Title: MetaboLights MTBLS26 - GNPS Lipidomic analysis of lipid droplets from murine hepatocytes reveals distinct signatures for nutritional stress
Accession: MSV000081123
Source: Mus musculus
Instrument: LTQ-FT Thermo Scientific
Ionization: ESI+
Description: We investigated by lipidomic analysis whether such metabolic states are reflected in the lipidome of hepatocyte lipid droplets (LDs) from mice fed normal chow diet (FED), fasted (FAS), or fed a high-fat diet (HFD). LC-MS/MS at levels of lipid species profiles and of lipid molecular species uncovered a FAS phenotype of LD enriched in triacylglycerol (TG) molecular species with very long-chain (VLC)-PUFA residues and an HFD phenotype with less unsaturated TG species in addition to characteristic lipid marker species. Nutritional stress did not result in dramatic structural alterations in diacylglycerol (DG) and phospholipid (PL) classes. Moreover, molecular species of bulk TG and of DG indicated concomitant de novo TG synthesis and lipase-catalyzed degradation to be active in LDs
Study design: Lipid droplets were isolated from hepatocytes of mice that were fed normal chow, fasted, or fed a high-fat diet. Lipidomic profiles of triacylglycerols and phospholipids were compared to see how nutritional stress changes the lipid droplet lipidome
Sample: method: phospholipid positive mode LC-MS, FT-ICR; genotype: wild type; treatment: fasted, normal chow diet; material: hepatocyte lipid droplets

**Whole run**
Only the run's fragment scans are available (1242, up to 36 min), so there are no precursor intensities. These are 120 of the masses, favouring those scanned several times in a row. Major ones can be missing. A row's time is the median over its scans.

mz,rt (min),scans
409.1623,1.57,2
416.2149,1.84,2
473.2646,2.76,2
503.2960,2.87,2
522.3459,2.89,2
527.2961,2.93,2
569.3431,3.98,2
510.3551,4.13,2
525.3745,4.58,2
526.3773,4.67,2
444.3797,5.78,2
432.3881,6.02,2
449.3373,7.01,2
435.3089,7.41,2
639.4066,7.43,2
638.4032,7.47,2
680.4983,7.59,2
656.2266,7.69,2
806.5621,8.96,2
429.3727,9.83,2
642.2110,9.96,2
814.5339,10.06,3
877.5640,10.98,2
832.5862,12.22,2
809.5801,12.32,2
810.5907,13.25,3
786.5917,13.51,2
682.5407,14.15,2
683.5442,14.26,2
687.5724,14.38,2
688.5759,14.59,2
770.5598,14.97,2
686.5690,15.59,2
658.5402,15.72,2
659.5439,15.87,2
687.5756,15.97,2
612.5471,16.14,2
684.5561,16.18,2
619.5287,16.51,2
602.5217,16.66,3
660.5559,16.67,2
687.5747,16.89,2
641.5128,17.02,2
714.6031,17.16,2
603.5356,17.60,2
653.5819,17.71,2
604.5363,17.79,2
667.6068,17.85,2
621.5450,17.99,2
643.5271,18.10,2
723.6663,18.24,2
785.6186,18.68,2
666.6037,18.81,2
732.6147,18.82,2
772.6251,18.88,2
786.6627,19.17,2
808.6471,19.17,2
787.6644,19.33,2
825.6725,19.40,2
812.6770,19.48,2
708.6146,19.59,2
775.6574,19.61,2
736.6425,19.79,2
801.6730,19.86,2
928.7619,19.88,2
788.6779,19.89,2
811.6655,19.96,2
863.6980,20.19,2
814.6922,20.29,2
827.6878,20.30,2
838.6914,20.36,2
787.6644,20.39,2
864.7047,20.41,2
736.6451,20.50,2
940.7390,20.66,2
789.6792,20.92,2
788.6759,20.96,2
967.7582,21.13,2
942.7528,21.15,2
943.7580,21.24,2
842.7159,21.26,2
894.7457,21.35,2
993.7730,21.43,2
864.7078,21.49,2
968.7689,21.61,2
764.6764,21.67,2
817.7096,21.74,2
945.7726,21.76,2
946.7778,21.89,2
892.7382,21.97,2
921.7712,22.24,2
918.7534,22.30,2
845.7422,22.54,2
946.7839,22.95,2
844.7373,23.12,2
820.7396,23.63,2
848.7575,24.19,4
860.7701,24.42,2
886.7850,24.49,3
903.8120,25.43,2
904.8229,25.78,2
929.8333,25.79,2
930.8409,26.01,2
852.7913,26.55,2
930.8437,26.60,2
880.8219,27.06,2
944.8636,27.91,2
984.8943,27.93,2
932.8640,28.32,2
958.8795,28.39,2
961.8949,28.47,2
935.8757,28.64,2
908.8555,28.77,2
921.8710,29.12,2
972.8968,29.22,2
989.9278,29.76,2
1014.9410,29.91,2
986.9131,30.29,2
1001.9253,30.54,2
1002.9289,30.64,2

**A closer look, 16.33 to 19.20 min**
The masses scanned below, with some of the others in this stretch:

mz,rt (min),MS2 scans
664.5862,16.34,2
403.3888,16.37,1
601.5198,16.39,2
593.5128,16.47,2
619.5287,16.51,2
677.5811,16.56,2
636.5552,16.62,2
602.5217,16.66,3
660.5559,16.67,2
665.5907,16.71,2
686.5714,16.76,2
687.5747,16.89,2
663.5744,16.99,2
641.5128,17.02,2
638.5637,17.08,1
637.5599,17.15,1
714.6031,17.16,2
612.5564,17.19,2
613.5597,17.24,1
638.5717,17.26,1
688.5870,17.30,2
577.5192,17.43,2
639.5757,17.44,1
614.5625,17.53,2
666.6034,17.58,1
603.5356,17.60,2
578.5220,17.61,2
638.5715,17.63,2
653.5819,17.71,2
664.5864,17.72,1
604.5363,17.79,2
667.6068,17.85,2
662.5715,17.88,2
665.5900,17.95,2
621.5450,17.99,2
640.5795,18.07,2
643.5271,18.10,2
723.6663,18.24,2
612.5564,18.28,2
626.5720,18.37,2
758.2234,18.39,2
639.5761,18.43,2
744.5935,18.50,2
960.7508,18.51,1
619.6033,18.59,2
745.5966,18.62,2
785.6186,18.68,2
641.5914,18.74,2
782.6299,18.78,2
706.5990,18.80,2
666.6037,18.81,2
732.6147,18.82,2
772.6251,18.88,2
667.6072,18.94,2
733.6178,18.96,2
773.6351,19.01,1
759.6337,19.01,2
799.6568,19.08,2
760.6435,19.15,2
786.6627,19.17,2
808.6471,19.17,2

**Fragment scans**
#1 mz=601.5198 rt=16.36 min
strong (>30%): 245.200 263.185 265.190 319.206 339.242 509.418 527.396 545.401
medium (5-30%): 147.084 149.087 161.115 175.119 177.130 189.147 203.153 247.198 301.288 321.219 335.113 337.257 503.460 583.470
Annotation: Tentative composition C39H69O4+. Some main peaks are unassigned, so the spectrum may be mixed.

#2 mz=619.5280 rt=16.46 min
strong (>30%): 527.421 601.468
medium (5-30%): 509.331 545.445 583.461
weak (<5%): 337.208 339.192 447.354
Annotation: Tentative composition C39H71O5+. This ion alone may not settle the call. Some main peaks are unassigned, so the spectrum may be mixed.

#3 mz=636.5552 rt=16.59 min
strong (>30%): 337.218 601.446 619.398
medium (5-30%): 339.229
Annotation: Tentative composition C39H74NO5+. This ion alone may not settle the call. Some main peaks are unassigned, so the spectrum may be mixed.

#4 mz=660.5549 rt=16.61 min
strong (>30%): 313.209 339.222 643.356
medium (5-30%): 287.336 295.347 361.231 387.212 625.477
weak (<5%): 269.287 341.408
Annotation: Tentative composition C39H75NNaO5+. This ion alone may not settle the call. Some main peaks are unassigned, so the spectrum may be mixed.

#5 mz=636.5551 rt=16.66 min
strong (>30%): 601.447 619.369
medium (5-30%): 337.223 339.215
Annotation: Tentative composition C39H74NO5+. This ion alone may not settle the call. Some main peaks are unassigned, so the spectrum may be mixed.

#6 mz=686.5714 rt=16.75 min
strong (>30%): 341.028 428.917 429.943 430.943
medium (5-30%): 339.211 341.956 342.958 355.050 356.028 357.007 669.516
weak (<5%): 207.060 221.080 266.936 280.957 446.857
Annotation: Tentative composition C43H76NO5+. Some main peaks are unassigned, so the spectrum may be mixed.

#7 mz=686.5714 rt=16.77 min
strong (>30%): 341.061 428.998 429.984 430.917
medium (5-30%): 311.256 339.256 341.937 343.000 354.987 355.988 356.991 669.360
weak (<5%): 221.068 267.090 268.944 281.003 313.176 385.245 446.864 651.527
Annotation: Tentative composition C43H76NO5+. Some main peaks are unassigned, so the spectrum may be mixed.

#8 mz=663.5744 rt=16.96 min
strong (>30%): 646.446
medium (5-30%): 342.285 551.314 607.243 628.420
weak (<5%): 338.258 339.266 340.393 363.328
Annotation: Tentative composition C41H76NO5+. The selected precursor is its M+1 isotope peak.

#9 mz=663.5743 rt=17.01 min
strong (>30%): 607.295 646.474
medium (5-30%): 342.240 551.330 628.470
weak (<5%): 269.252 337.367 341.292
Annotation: Tentative composition C41H76NO5+. The selected precursor is its M+1 isotope peak.

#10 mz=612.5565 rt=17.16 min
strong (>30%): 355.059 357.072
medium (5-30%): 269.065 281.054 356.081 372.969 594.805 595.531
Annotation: Tentative composition C37H74NO5+. A better scan would help confirm this. Some main peaks are unassigned, so the spectrum may be mixed.

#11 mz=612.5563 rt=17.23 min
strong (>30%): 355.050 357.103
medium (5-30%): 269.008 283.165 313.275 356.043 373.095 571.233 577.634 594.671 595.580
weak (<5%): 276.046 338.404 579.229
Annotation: Tentative composition C37H74NO5+. Some main peaks are unassigned, so the spectrum may be mixed.

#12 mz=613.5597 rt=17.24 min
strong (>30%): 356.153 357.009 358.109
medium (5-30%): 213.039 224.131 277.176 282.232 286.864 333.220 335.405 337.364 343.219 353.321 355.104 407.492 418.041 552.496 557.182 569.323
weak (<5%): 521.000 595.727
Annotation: Tentative composition C37H74NO5+. The selected precursor is its M+1 isotope peak.

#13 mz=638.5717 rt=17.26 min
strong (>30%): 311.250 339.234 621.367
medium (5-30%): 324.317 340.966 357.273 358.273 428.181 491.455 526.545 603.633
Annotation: Tentative composition C39H76NO5+. A better scan would help confirm this. Some main peaks are unassigned, so the spectrum may be mixed.

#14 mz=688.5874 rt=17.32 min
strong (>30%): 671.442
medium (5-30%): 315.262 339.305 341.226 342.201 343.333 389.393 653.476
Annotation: Tentative composition C43H78NO5+. Some main peaks are unassigned, so the spectrum may be mixed.

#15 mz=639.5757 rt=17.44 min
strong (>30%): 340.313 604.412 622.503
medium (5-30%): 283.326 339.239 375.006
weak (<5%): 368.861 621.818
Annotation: Tentative composition C39H76NO5+. The selected precursor is its M+1 isotope peak.

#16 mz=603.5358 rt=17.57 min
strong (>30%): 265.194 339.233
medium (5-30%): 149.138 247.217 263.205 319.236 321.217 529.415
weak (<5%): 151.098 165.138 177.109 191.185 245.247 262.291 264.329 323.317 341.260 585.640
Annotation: Tentative composition C39H71O4+.

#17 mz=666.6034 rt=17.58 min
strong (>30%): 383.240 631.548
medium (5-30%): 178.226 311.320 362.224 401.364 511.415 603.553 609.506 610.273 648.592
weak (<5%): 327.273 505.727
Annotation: Tentative composition C41H80NO5+. A better scan would help confirm this.

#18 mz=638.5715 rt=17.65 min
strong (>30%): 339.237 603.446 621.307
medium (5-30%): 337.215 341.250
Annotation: Tentative composition C39H76NO5+. A better scan would help confirm this. Some main peaks are unassigned, so the spectrum may be mixed.

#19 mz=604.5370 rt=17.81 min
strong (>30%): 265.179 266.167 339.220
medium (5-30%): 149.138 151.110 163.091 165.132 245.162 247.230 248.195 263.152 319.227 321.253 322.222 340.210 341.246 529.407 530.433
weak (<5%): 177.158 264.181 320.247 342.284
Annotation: Tentative composition C39H71O4+. The selected precursor is its M+1 isotope peak.

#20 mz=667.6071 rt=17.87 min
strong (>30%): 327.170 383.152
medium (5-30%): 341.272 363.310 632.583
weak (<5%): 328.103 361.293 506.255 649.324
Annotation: Tentative composition C41H80NO5+. The selected precursor is its M+1 isotope peak.

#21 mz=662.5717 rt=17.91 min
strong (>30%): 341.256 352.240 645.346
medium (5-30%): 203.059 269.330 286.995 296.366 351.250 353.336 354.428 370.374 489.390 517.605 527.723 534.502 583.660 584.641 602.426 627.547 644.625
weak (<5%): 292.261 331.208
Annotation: Tentative composition C41H76NO5+.
Assigned peaks:
m/z 292.261 C19H34NO+
m/z 351.250 C21H35O4+
m/z 489.390 C31H53O4+
m/z 534.502 C38H64N+

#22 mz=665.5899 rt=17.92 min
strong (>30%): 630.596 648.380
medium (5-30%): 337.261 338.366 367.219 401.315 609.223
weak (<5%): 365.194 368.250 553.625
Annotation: Tentative composition C41H78NO5+. The selected precursor is its M+1 isotope peak.

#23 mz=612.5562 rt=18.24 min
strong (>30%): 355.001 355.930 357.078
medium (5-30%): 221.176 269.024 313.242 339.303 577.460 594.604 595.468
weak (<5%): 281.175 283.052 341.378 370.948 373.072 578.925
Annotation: Tentative composition C37H74NO5+. A better scan would help confirm this. Some main peaks are unassigned, so the spectrum may be mixed.

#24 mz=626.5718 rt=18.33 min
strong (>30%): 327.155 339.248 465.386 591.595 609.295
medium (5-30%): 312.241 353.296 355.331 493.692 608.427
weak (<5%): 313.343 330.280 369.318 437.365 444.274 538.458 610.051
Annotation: Tentative composition C38H76NO5+. A better scan would help confirm this. Some main peaks are unassigned, so the spectrum may be mixed.

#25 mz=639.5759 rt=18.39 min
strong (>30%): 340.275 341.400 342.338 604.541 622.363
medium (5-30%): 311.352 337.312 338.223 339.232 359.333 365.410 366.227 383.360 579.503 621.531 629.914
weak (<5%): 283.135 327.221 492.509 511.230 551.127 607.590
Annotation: Tentative composition C39H76NO5+. The selected precursor is its M+1 isotope peak.

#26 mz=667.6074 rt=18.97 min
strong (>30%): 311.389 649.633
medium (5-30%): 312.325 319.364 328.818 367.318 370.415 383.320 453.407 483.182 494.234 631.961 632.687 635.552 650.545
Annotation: Tentative composition C41H80NO5+. The selected precursor is its M+1 isotope peak.

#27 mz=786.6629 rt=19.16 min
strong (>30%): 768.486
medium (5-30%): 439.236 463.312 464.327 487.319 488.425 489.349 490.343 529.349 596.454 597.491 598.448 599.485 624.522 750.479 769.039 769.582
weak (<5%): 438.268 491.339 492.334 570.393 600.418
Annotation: Tentative composition C49H88NO6+. Some main peaks are unassigned, so the spectrum may be mixed.

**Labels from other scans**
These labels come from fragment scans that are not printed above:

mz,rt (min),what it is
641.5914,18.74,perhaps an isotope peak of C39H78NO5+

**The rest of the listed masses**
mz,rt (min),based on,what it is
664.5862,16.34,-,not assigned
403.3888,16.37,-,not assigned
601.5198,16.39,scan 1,tentatively C39H69O4+ (the spectrum may be mixed)
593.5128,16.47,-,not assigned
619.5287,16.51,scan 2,tentatively C39H71O5+ (the spectrum may be mixed)
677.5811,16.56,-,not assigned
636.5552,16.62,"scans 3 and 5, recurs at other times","tentatively C39H74NO5+ (the spectrum may be mixed) (perhaps background, or a peak's tail)"
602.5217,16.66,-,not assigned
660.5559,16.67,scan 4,tentatively C39H75NNaO5+ (the spectrum may be mixed)
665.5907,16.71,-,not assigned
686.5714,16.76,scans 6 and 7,tentatively C43H76NO5+ (the spectrum may be mixed)
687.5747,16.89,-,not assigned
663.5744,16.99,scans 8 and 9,perhaps an isotope peak of C41H76NO5+
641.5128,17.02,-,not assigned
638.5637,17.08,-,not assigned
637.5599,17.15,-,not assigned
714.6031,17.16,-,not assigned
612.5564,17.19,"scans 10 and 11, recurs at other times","tentatively C37H74NO5+ (the spectrum may be mixed) (perhaps background, or a peak's tail)"
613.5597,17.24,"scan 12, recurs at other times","perhaps an isotope peak of C37H74NO5+ (perhaps background, or a peak's tail)"
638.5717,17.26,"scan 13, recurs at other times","tentatively C39H76NO5+ (the spectrum may be mixed) (perhaps background, or a peak's tail)"
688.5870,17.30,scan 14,tentatively C43H78NO5+ (the spectrum may be mixed)
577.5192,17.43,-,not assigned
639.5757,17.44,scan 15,perhaps an isotope peak of C39H76NO5+
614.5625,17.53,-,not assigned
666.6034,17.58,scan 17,tentatively C41H80NO5+
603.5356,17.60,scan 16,tentatively C39H71O4+
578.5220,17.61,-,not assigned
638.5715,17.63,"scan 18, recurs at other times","tentatively C39H76NO5+ (the spectrum may be mixed) (perhaps background, or a peak's tail)"
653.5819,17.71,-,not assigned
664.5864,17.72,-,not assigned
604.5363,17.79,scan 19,perhaps an isotope peak of C39H71O4+
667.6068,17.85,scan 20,perhaps an isotope peak of C41H80NO5+
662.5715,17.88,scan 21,tentatively C41H76NO5+
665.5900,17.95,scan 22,perhaps an isotope peak of C41H78NO5+
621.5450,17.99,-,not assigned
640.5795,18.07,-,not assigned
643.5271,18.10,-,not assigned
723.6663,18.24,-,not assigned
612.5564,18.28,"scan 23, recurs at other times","tentatively C37H74NO5+ (the spectrum may be mixed) (perhaps background, or a peak's tail)"
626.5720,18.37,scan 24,tentatively C38H76NO5+ (the spectrum may be mixed)
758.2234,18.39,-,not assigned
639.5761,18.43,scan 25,perhaps an isotope peak of C39H76NO5+
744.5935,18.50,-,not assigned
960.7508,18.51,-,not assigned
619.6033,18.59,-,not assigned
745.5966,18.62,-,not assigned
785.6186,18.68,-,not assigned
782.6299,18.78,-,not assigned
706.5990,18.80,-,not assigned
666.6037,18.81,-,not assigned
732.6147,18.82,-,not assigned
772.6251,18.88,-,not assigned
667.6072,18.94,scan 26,perhaps an isotope peak of C41H80NO5+
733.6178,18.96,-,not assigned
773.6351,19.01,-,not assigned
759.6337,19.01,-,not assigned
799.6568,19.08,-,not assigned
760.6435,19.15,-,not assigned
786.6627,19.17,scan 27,tentatively C49H88NO6+ (the spectrum may be mixed)
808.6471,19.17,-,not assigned